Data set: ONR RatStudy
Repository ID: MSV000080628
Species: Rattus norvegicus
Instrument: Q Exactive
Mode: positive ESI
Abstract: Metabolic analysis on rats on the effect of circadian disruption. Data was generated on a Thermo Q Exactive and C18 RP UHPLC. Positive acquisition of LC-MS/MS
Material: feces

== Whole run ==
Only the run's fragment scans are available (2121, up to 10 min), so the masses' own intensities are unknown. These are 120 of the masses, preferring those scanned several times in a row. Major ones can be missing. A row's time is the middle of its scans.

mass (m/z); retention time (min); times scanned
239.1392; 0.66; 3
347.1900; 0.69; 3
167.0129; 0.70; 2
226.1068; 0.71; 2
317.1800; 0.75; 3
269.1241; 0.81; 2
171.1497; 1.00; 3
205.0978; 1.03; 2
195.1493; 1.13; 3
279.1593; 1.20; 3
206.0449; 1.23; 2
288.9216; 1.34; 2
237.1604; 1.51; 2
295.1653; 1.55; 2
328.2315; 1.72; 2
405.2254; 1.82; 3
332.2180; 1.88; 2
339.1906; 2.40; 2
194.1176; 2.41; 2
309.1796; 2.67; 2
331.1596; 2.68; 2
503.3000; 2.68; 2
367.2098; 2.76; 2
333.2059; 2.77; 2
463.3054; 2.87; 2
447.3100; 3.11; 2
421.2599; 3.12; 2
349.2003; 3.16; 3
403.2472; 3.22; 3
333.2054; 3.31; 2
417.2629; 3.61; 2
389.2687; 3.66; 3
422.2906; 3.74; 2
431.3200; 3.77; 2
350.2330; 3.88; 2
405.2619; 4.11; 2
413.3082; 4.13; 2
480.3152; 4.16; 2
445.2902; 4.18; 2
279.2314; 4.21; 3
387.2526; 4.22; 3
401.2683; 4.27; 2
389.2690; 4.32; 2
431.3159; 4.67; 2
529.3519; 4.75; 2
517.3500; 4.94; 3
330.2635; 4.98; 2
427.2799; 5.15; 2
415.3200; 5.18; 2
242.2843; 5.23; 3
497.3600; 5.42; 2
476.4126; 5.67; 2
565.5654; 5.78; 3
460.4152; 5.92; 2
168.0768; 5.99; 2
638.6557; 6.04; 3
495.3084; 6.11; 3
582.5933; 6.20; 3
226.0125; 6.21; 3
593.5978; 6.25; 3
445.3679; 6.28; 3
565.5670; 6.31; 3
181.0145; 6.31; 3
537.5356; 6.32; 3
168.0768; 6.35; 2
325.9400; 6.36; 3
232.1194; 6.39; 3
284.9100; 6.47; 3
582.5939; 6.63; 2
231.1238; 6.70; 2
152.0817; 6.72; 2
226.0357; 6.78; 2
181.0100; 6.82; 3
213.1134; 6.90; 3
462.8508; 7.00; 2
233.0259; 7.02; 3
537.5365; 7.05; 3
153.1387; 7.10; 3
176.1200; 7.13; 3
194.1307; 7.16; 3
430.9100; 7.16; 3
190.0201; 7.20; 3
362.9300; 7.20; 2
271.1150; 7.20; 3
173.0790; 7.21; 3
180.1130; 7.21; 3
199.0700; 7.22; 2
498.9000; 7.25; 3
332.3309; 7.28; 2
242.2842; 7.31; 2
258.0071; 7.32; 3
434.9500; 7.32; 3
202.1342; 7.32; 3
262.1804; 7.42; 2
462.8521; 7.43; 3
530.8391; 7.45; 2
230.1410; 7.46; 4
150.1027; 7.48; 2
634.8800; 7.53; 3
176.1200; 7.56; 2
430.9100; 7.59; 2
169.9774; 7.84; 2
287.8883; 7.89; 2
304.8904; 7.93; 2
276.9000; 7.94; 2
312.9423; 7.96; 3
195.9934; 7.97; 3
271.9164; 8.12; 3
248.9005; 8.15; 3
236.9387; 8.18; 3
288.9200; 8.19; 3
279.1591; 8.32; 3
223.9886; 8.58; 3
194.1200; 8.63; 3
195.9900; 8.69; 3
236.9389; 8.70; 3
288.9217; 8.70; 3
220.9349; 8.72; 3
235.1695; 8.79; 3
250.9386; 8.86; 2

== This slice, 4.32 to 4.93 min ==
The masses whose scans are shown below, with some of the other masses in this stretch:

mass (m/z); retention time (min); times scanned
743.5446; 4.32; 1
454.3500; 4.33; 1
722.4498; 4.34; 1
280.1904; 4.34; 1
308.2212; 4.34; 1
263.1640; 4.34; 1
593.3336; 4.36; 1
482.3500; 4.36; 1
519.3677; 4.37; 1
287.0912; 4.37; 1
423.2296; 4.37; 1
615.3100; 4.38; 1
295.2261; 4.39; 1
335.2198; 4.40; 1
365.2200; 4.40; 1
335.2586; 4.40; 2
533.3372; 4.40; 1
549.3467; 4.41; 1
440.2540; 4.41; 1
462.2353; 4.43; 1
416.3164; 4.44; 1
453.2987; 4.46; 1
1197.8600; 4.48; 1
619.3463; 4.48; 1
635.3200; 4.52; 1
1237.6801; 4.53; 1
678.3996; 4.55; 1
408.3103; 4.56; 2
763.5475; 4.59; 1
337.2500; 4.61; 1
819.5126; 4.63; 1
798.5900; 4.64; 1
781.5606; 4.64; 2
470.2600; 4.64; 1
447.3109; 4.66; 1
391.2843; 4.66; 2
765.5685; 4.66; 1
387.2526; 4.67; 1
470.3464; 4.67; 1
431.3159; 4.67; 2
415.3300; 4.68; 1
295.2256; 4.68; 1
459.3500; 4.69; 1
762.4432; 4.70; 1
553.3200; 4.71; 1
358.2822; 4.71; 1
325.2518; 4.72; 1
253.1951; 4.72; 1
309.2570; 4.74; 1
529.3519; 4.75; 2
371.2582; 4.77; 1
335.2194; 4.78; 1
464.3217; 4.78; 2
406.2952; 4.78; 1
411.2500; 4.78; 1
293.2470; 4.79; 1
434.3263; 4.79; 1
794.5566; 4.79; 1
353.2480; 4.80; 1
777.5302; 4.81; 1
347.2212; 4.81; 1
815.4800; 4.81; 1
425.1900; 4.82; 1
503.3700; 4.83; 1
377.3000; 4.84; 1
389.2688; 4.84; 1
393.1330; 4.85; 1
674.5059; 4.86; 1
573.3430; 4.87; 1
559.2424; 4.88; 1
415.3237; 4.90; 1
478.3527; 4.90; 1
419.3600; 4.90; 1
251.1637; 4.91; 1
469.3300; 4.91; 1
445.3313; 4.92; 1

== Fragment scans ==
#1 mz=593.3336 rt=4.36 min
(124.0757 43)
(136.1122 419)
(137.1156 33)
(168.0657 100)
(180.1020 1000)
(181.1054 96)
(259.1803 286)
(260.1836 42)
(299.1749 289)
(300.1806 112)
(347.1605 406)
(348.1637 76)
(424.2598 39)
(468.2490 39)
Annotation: Tentatively Urobilinogen, CCC1=C(C)C(Cc2[nH]c(Cc3[nH]c(CC4NC(=O)C(C)=C4CC)c(C)c3CCC(=O)O)c(CCC(=O)O)c2C)NC1=O (C33H44N4O6, [M+H]+).
Candidates for C33H44N4O6 [M+H]+, with the chance of each:
- Urobilinogen, CCC1=C(C)C(Cc2[nH]c(Cc3[nH]c(CC4NC(=O)C(C)=C4CC)c(C)c3CCC(=O)O)c(CCC(=O)O)c2C)NC1=O: 61%
- CCC1=C(C)C(Cc2[nH]c(Cc3[nH]c(CC4NC(=O)C(CC)=C4C)c(C)c3CCC(=O)O)c(CCC(=O)O)c2C)NC1=O: 8%
- not listed: 31%
Assigned peaks:
- m/z 347.1605 C18H23N2O5+
- m/z 299.1749 C18H23N2O2+
- m/z 259.1803 C16H23N2O+
- m/z 180.1020 C10H14NO2+
- m/z 168.0657 C8H10NO3+
- m/z 136.1122 C9H14N+
- m/z 124.0757 C7H10NO+

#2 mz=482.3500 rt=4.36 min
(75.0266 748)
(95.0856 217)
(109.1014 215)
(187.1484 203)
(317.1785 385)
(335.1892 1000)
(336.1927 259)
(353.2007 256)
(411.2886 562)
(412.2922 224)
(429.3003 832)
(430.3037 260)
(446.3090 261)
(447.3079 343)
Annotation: Ion formula probably C27H48NO6+. This scan alone may not settle the call.
Candidates for C27H44O6 [M+NH4]+, with the chance of each:
- CC(CC=CC(CO)C(=O)O)C1CCC2C3C(O)CC4CC(O)CCC4(C)C3CC(O)C12C: 15%
- not listed: 85%
Assigned peaks:
- m/z 447.3079 C27H43O5+ loss of H2O + NH3
- m/z 429.3003 C27H41O4+ loss of 2 H2O + NH3
- m/z 411.2886 C27H39O3+
- m/z 187.1484 C14H19+
- m/z 109.1014 C8H13+
- m/z 95.0856 C7H11+

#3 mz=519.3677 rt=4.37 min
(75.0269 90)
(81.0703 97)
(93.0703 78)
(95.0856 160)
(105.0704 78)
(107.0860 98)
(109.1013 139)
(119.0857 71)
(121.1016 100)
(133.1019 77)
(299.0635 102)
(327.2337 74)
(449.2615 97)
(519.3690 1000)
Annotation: Ion formula probably C29H52NaO6+. This scan alone may not settle the call.
Assigned peaks:
- m/z 519.3690 C29H52NaO6+ precursor
- m/z 133.1019 C10H13+
- m/z 121.1016 C9H13+
- m/z 119.0857 C9H11+
- m/z 109.1013 C8H13+
- m/z 107.0860 C8H11+
- m/z 105.0704 C8H9+
- m/z 95.0856 C7H11+
- m/z 93.0703 C7H9+
- m/z 81.0703 C6H9+

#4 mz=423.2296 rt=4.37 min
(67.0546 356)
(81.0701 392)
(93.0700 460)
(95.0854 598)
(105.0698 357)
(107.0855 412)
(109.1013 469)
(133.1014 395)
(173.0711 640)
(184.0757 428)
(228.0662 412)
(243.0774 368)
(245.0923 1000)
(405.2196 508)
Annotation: Precursor loses H2O to 405.2196. Small ions: 133.1014 C10H13+, 109.1013 C8H13+, 107.0855 C8H11+, 105.0698 C8H9+, 95.0854 C7H11+, 93.0700 C7H9+, 81.0701 C6H9+, 67.0546 C5H7+. Tentative formulas, best first: C25H31N2O4+, score 0.42.

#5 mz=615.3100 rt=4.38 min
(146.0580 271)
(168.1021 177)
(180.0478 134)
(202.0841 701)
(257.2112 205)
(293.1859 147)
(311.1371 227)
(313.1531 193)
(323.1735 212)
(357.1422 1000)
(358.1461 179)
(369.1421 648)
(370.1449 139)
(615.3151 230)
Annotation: Ion C33H44N4NaO6+, likely [M+Na]+ of C33H44N4O6; structure open.
Candidates for C33H44N4O6 [M+Na]+, with the chance of each:
- C=CC1=C(C)C(Cc2[nH]c(CC3=C(CCC(=O)O)C(C)C(=CC4NC(=O)C(C)C4CC)N3)c(CCC(=O)O)c2C)NC1=O: 23%
- not listed: 77%
Assigned peaks:
- m/z 615.3151 C33H44N4NaO6+ precursor
- m/z 257.2112 C15H29O3+
- m/z 202.0841 C10H13NNaO2+
- m/z 168.1021 C9H14NO2+
- m/z 146.0580 C7H9NNaO+

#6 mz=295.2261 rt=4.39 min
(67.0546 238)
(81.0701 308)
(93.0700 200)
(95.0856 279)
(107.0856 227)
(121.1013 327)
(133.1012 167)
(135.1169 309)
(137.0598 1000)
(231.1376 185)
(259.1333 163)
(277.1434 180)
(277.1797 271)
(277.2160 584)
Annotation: Composition C18H31O3+; not identified further.
Assigned peaks:
- m/z 277.2160 C18H29O2+ loss of H2O
- m/z 137.0598 C8H9O2+
- m/z 135.1169 C10H15+
- m/z 133.1012 C10H13+
- m/z 121.1013 C9H13+
- m/z 107.0856 C8H11+
- m/z 95.0856 C7H11+
- m/z 93.0700 C7H9+
- m/z 81.0701 C6H9+
- m/z 67.0546 C5H7+

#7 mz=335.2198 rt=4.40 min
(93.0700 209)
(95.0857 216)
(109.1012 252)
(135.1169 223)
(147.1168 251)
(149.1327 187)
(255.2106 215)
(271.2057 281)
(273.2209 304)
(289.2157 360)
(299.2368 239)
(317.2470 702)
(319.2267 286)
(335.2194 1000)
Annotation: Ion formula probably C20H31O4+.
Candidates for C20H30O4 [M+H]+, with the chance of each:
- Agathic acid, C=C1CCC2C(C)(C(=O)O)CCCC2(C)C1CCC(C)=CC(=O)O: 14%
- not listed: 86%
Assigned peaks:
- m/z 335.2194 C20H31O4+ precursor
- m/z 289.2157 C19H29O2+ loss of CH2O2
- m/z 273.2209 C19H29O+ loss of CH2O3
- m/z 271.2057 C19H27O+ loss of CH2O2 + H2O
- m/z 255.2106 C19H27+ loss of CH4O4
- m/z 149.1327 C11H17+
- m/z 147.1168 C11H15+
- m/z 135.1169 C10H15+
- m/z 109.1012 C8H13+
- m/z 95.0857 C7H11+
- m/z 93.0700 C7H9+

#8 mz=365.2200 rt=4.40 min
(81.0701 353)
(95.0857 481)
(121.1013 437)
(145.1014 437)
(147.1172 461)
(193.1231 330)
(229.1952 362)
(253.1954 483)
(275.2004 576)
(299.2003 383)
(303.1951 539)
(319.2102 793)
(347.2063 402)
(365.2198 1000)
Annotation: Small ions: 147.1172 C11H15+, 145.1014 C11H13+, 121.1013 C9H13+, 95.0857 C7H11+, 81.0701 C6H9+.

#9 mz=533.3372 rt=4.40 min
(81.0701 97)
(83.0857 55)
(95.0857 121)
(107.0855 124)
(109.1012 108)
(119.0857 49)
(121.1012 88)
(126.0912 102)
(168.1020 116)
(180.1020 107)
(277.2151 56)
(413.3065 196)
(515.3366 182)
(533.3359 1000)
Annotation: Small ions: 121.1012 C9H13+, 119.0857 C9H11+, 109.1012 C8H13+, 107.0855 C8H11+, 95.0857 C7H11+, 83.0857 C6H11+, 81.0701 C6H9+.

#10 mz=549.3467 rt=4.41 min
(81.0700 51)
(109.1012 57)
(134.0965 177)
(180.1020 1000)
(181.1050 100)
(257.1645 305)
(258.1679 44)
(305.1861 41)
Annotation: Small ions: 134.0965 C9H12N+, 109.1012 C8H13+, 81.0700 C6H9+.

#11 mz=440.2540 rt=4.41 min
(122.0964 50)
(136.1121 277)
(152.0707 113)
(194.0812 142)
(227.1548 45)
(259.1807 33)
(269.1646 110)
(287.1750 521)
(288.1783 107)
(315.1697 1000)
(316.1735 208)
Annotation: Small ions: 136.1121 C9H14N+, 122.0964 C8H12N+.

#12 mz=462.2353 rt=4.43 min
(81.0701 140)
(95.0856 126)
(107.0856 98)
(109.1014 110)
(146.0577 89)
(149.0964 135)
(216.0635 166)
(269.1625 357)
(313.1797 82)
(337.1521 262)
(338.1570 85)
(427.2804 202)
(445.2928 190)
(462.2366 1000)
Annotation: Ion formula probably C21H36NO10+. The call may need more than this one scan.
Assigned peaks:
- m/z 462.2366 C21H36NO10+ precursor
- m/z 337.1521 C14H25O9+
- m/z 313.1797 C20H25O3+
- m/z 269.1625 C14H23NO4+•
- m/z 216.0635 C9H12O6+•
- m/z 149.0964 C10H13O+
- m/z 109.1014 C8H13+
- m/z 107.0856 C8H11+
- m/z 95.0856 C7H11+
- m/z 81.0701 C6H9+

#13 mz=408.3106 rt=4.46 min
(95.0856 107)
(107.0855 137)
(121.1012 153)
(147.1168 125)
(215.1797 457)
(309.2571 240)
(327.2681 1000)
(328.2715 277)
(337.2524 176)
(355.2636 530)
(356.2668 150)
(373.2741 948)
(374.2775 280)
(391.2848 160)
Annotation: Tentatively 12-Ketolithocholic acid, CC(CCC(=O)O)C1CCC2C3CCC4CC(O)CCC4(C)C3CC(=O)C12C (C24H38O4, [M+NH4]+).
Candidates for C24H38O4 [M+NH4]+, with the chance of each:
- 12-Ketolithocholic acid, CC(CCC(=O)O)C1CCC2C3CCC4CC(O)CCC4(C)C3CC(=O)C12C: 56%
- 7beta-Hydroxy-12-oxo-5beta-cholan-24-oic Acid, CC(CCC(=O)O)C1CCC2C3C(O)CC4CCCCC4(C)C3CC(=O)C12C: 7%
- 3a,7k-chenodeoxy-cholic-acid, CC(CCC(=O)O)C1CCC2C3C(=O)CC4CC(O)CCC4(C)C3CCC12C: 6%
- not listed: 31%
Assigned peaks:
- m/z 391.2848 C24H39O4+ loss of NH3
- m/z 373.2741 C24H37O3+ loss of H2O + NH3
- m/z 355.2636 C24H35O2+ loss of 2 H2O + NH3
- m/z 337.2524 C24H33O+
- m/z 327.2681 C23H35O+
- m/z 309.2571 C23H33+
- m/z 215.1797 C16H23+
- m/z 147.1168 C11H15+
- m/z 121.1012 C9H13+
- m/z 107.0855 C8H11+
- m/z 95.0856 C7H11+

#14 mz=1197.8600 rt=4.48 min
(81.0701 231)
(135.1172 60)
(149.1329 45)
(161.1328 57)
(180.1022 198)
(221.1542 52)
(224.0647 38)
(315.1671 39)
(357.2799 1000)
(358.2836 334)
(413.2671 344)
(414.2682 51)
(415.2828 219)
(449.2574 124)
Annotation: Tentatively PPG (10), CC(O)COC(C)COC(C)COC(C)COC(C)COC(C)COC(C)COC(C)COC(C)COC(C)CO (C30H62O11, [2M+H]+). Likely class: Organooxygen compounds. This ion alone may not settle the call.
Assigned peaks:
- m/z 415.2828 C26H39O4+
- m/z 413.2671 C26H37O4+
- m/z 357.2799 C24H37O2+
- m/z 221.1542 C14H21O2+
- m/z 161.1328 C12H17+
- m/z 149.1329 C11H17+
- m/z 135.1172 C10H15+
- m/z 81.0701 C6H9+

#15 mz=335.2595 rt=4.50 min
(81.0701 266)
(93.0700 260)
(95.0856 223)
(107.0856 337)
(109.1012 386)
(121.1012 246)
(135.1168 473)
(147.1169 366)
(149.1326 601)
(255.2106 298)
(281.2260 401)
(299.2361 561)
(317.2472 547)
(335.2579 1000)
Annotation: [M+H]+ of C21H34O3. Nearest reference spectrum 11-Keto-pregnanediol, CC(O)C1CCC2C3CCC4CC(O)CCC4(C)C3C(=O)CC12C; the fit is partial, so an isomer is as likely.
Assigned peaks:
- m/z 335.2579 C21H35O3+ precursor
- m/z 317.2472 C21H33O2+ loss of H2O
- m/z 299.2361 C21H31O+ loss of 2 H2O
- m/z 281.2260 C21H29+ loss of 3 H2O
- m/z 255.2106 C19H27+
- m/z 149.1326 C11H17+
- m/z 147.1169 C11H15+
- m/z 135.1168 C10H15+
- m/z 121.1012 C9H13+
- m/z 109.1012 C8H13+
- m/z 107.0856 C8H11+
- m/z 95.0856 C7H11+

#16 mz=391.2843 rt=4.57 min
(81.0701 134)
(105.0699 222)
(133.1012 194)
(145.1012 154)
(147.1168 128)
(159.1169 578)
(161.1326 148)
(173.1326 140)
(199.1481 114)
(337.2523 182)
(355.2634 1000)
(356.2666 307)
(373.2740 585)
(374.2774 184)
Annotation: Composition C24H39O4+; not identified further.
Assigned peaks:
- m/z 373.2740 C24H37O3+ loss of H2O
- m/z 355.2634 C24H35O2+ loss of 2 H2O
- m/z 337.2523 C24H33O+ loss of 3 H2O
- m/z 199.1481 C15H19+
- m/z 173.1326 C13H17+
- m/z 161.1326 C12H17+
- m/z 159.1169 C12H15+
- m/z 147.1168 C11H15+
- m/z 145.1012 C11H13+
- m/z 133.1012 C10H13+
- m/z 105.0699 C8H9+
- m/z 81.0701 C6H9+

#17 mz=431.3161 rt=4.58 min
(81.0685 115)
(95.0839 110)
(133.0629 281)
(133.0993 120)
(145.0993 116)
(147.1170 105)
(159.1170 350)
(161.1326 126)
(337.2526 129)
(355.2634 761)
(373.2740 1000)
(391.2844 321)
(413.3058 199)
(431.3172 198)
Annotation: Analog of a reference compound (CC(CCC(=O)OCC=CCO)C1CCC2C3C(=O)CC4CC(O)CCC4(C)C3CCC12C); mass difference -30.0106, -CH2O. 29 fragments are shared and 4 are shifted. Ion C27H43O4+, neutral C27H42O4. The link is tentative.
Assigned peaks:
- m/z 431.3172 C27H43O4+ precursor
- m/z 413.3058 C27H41O3+ loss of H2O
- m/z 391.2844 C24H39O4+ loss of C3H4
- m/z 373.2740 C24H37O3+ loss of C3H6O
- m/z 355.2634 C24H35O2+ loss of C3H8O2
- m/z 337.2526 C24H33O+
- m/z 161.1326 C12H17+
- m/z 159.1170 C12H15+
- m/z 147.1170 C11H15+

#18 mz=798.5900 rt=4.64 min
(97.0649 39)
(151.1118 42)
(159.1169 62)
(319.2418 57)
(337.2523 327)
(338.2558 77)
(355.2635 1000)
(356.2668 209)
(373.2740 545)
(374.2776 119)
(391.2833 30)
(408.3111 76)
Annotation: Comes out with scan 13, and the two masses fit one molecule, C24H38O4, as [M+NH4]+ there and [2M+NH4]+ here. Going by this scan only: [2M+NH4]+ of C24H38O4; a weak lead is 7alpha-hydroxy-3-oxo-5beta-cholan-24-oate, CC(CCC(=O)O)C1CCC2C3C(O)CC4CC(=O)CCC4(C)C3CCC12C or something close to it. This ion alone may not settle the call.
Assigned peaks:
- m/z 408.3111 C24H42NO4+
- m/z 373.2740 C24H37O3+
- m/z 355.2635 C24H35O2+
- m/z 337.2523 C24H33O+
- m/z 319.2418 C24H31+
- m/z 159.1169 C12H15+
- m/z 151.1118 C10H15O+

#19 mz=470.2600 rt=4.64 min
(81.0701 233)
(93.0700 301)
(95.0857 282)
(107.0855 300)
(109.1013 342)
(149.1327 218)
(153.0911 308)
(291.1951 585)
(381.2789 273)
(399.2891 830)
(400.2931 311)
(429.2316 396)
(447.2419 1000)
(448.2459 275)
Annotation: Small ions: 149.1327 C11H17+, 109.1013 C8H13+, 107.0855 C8H11+, 95.0857 C7H11+, 93.0700 C7H9+, 81.0701 C6H9+.

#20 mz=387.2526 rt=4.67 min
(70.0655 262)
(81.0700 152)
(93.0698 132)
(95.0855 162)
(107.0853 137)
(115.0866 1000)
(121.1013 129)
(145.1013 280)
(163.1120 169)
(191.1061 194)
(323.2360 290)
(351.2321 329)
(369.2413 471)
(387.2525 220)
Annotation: Precursor loses H2O to 369.2413, 2 H2O to 351.2321, CH2O2 + H2O to 323.2360. Small ions: 145.1013 C11H13+, 121.1013 C9H13+, 115.0866 C5H11N2O+, 107.0853 C8H11+, 95.0855 C7H11+, 93.0698 C7H9+, 81.0700 C6H9+, 70.0655 C4H8N+.

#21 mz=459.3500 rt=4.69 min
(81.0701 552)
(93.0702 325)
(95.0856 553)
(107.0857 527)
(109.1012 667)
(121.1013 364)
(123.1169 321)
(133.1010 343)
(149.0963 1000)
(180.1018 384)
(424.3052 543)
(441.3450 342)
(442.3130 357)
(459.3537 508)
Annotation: Small ions: 133.1010 C10H13+, 123.1169 C9H15+, 121.1013 C9H13+, 109.1012 C8H13+, 107.0857 C8H11+, 95.0856 C7H11+, 93.0702 C7H9+, 81.0701 C6H9+.

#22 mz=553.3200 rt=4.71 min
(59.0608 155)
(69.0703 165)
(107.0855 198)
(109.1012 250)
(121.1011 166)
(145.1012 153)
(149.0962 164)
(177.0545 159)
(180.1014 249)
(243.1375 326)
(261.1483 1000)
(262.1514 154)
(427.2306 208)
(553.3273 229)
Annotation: Small ions: 145.1012 C11H13+, 121.1011 C9H13+, 109.1012 C8H13+, 107.0855 C8H11+, 69.0703 C5H9+, 59.0608 C2H7N2+.

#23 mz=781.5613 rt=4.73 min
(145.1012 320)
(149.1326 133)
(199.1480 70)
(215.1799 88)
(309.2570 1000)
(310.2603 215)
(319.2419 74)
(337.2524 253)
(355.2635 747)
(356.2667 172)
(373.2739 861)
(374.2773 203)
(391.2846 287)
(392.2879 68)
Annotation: Composition C48H77O8+; not identified further. Likely class: Steroids and steroid derivatives.
Assigned peaks:
- m/z 391.2846 C24H39O4+
- m/z 373.2739 C24H37O3+
- m/z 355.2635 C24H35O2+
- m/z 337.2524 C24H33O+
- m/z 319.2419 C24H31+
- m/z 309.2570 C23H33+
- m/z 215.1799 C16H23+
- m/z 199.1480 C15H19+
- m/z 149.1326 C11H17+
- m/z 145.1012 C11H13+

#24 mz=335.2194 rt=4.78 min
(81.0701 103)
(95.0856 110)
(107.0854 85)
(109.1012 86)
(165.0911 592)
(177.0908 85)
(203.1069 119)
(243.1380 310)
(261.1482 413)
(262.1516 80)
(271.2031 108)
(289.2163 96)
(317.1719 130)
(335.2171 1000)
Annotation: Precursor loses CH2O2 + H2O to 271.2031. Tentative formulas, best first: C20H31O4+, score 0.57. The first would be C20H30O4 as [M+H]+. If C20H31O4+: assigned ions: 289.2163 C19H29O2+, 261.1482 C16H21O3+, 203.1069 C13H15O2+, 177.0908 C11H13O2+, 165.0911 C10H13O2+, 109.1012 C8H13+, 107.0854 C8H11+, 95.0856 C7H11+, 81.0701 C6H9+.

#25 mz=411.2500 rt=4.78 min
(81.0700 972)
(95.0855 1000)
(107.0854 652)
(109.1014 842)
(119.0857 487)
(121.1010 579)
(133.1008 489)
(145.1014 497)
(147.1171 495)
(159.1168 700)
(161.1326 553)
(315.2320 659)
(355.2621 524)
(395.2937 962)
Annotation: Ion formula probably C24H36NaO4+.
Assigned peaks:
- m/z 161.1326 C12H17+
- m/z 159.1168 C12H15+
- m/z 147.1171 C11H15+
- m/z 145.1014 C11H13+
- m/z 133.1008 C10H13+
- m/z 121.1010 C9H13+
- m/z 119.0857 C9H11+
- m/z 109.1014 C8H13+
- m/z 107.0854 C8H11+
- m/z 95.0855 C7H11+
- m/z 81.0700 C6H9+

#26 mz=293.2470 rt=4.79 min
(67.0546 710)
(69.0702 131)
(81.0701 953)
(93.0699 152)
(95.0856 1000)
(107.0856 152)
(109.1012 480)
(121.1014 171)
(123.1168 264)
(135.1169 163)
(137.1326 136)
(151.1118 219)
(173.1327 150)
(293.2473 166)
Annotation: Tentatively the lipid FA 18:3 methyl ester (C19H32O2, [M+H]+).
Assigned peaks:
- m/z 293.2473 C19H33O2+ precursor
- m/z 151.1118 C10H15O+
- m/z 137.1326 C10H17+
- m/z 135.1169 C10H15+
- m/z 123.1168 C9H15+
- m/z 121.1014 C9H13+
- m/z 109.1012 C8H13+
- m/z 107.0856 C8H11+
- m/z 95.0856 C7H11+
- m/z 93.0699 C7H9+
- m/z 81.0701 C6H9+
- m/z 69.0702 C5H9+
- m/z 67.0546 C5H7+

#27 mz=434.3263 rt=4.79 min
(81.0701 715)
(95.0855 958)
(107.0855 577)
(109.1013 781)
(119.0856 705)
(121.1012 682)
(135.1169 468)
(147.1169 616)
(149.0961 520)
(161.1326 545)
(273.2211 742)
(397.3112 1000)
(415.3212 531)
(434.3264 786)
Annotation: Composition C26H44NO4+; not identified further.
Assigned peaks:
- m/z 434.3264 C26H44NO4+ precursor
- m/z 273.2211 C19H29O+
- m/z 161.1326 C12H17+
- m/z 149.0961 C10H13O+
- m/z 147.1169 C11H15+
- m/z 135.1169 C10H15+
- m/z 121.1012 C9H13+
- m/z 119.0856 C9H11+
- m/z 109.1013 C8H13+
- m/z 107.0855 C8H11+
- m/z 95.0855 C7H11+
- m/z 81.0701 C6H9+

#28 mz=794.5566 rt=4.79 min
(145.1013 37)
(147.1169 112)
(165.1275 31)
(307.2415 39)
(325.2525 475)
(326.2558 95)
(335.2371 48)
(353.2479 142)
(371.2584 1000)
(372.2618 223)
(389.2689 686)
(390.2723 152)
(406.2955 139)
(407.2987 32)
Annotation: Tentatively 3,12-Diketocholanic acid, CC(CCC(=O)O)C1CCC2C3CCC4CC(=O)CCC4(C)C3CC(=O)C12C (C24H36O4, [2M+NH4]+). Likely class: Steroids and steroid derivatives. This ion alone may not settle the call.
Assigned peaks:
- m/z 406.2955 C24H40NO4+
- m/z 389.2689 C24H37O4+
- m/z 371.2584 C24H35O3+
- m/z 353.2479 C24H33O2+
- m/z 335.2371 C24H31O+
- m/z 325.2525 C23H33O+
- m/z 147.1169 C11H15+

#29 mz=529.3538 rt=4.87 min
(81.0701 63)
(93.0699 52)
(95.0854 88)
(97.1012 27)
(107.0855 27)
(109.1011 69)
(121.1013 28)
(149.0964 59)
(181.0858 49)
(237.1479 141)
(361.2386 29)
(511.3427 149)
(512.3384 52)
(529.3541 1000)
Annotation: Ion C30H50NaO6+, likely [M+Na]+ of C30H50O6; structure open.
Candidates for C30H50O6 [M+Na]+, with the chance of each:
- CC(C)=CCCC(C)(O)C1CCC(C)(C2CCC(C3(C)CCC(C4(C)C=CC(C(C)(C)O)O4)O3)O2)O1 (in silico): 6%
- C=C(C)C1CCC(C)(C2CCC3(C)OC(C(=C)CCC(O)C4(C)CCC(C(C)(C)O)O4)CCC3O2)O1: 5%
- C=C(C)C1CCC(C)(C2CCC3(C)OC(C(C)=CCC4OC(C(C)(C)O)CCC4(C)O)CCC3O2)O1: 3%
- not listed: 86%
Assigned peaks:
- m/z 529.3541 C30H50NaO6+ precursor
- m/z 511.3427 C30H48NaO5+ loss of H2O
- m/z 361.2386 C22H33O4+
- m/z 181.0858 C10H13O3+
- m/z 149.0964 C10H13O+
- m/z 121.1013 C9H13+
- m/z 109.1011 C8H13+
- m/z 107.0855 C8H11+
- m/z 97.1012 C7H13+
- m/z 95.0854 C7H11+
- m/z 93.0699 C7H9+
- m/z 81.0701 C6H9+

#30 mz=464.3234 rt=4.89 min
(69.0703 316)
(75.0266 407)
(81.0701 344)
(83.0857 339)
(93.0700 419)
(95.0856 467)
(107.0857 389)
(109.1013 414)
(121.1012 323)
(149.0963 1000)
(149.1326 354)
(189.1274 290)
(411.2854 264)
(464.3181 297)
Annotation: Small ions: 149.1326 C11H17+, 121.1012 C9H13+, 109.1013 C8H13+, 107.0857 C8H11+, 95.0856 C7H11+, 93.0700 C7H9+, 83.0857 C6H11+, 81.0701 C6H9+, 69.0703 C5H9+. Tentative formulas, best first: C23H46NO8+, score 0.39.

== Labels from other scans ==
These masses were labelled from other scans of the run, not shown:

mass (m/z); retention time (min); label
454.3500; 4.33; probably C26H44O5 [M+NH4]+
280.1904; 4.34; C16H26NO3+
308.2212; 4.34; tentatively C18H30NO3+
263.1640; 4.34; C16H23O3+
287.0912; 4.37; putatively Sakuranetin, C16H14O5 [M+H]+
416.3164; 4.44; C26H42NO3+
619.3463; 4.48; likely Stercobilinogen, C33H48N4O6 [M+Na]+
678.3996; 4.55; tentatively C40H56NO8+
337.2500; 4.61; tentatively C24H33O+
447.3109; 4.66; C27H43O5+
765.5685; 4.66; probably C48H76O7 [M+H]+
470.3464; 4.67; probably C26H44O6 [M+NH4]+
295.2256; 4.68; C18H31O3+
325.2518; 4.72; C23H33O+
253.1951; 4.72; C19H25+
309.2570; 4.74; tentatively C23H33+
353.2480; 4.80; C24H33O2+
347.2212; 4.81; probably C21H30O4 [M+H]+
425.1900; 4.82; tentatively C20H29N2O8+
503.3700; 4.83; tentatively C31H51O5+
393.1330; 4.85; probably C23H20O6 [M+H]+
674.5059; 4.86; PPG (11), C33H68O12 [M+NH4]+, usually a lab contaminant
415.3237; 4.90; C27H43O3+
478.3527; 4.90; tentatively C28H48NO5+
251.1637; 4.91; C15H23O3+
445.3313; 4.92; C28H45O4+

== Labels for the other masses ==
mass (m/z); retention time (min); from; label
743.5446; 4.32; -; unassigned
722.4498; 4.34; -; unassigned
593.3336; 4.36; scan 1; tentatively Urobilinogen, C33H44N4O6 [M+H]+
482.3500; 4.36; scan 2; tentatively C27H48NO6+
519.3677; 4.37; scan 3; tentatively C29H52NaO6+
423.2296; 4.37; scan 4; unassigned
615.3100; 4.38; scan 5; probably C33H44N4O6 [M+Na]+
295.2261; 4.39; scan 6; C18H31O3+
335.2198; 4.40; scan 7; tentatively C20H31O4+
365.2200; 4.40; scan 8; unassigned
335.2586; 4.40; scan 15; tentatively 11-Keto-pregnanediol or an isomer, C21H34O3 [M+H]+
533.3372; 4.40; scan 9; unassigned
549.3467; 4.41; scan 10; unassigned
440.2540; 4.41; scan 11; unassigned
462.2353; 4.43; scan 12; tentatively C21H36NO10+
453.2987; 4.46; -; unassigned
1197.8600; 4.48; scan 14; tentatively PPG (10), C30H62O11 [2M+H]+, usually a lab contaminant
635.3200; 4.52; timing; probably [M+K]+ of the molecule that gives 619.3463 (likely Stercobilinogen)
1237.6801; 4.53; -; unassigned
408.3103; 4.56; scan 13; tentatively 12-Ketolithocholic acid, C24H38O4 [M+NH4]+
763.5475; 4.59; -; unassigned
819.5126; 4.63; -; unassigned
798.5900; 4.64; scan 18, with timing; tentatively 7alpha-hydroxy-3-oxo-5beta-cholan-24-oate or an isomer, C24H38O4 [2M+NH4]+, though it may just be [2M+NH4]+ of the molecule that gives 408.3103 (tentatively 12-Ketolithocholic acid)
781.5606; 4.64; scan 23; C48H77O8+
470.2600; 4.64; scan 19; unassigned
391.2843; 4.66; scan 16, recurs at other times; C24H39O4+ (perhaps background, or a peak's tail)
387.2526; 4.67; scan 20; unassigned
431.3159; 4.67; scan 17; C27H43O4+
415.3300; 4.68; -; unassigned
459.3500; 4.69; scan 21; unassigned
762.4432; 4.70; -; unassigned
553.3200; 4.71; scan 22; unassigned
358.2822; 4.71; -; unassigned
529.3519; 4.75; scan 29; probably C30H50O6 [M+Na]+
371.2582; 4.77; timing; probably [M+H-H2O]+ of the molecule that gives 794.5566 (tentatively 3,12-Diketocholanic acid)
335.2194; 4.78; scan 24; unassigned
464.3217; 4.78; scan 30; unassigned
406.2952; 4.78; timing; probably [M+NH4]+ of the molecule that gives 794.5566 (tentatively 3,12-Diketocholanic acid)
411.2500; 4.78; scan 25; tentatively C24H36NaO4+
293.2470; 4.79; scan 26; tentatively FA 18:3 methyl ester, C19H32O2 [M+H]+
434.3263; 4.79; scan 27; C26H44NO4+
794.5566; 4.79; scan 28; tentatively 3,12-Diketocholanic acid, C24H36O4 [2M+NH4]+
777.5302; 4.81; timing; probably [2M+H]+ of the molecule that gives 794.5566 (tentatively 3,12-Diketocholanic acid)
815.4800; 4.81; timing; probably [2M+K]+ of the molecule that gives 794.5566 (tentatively 3,12-Diketocholanic acid)
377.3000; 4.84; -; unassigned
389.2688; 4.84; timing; probably [M+H]+ of the molecule that gives 794.5566 (tentatively 3,12-Diketocholanic acid)
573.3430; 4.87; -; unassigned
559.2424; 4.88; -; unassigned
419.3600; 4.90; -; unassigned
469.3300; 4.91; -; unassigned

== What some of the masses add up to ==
- At 4.48 min, 2 masses probably come from one molecule, likely Stercobilinogen (C33H48N4O6): 619.3463 [M+Na]+ and 635.3200 [M+K]+.
- At 4.79 min, 6 masses probably come from one molecule, tentatively 3,12-Diketocholanic acid (C24H36O4): 794.5566 [2M+NH4]+, 389.2688 [M+H]+, 406.2952 [M+NH4]+, 371.2582 [M+H-H2O]+, 777.5302 [2M+H]+ and 815.4800 [2M+K]+.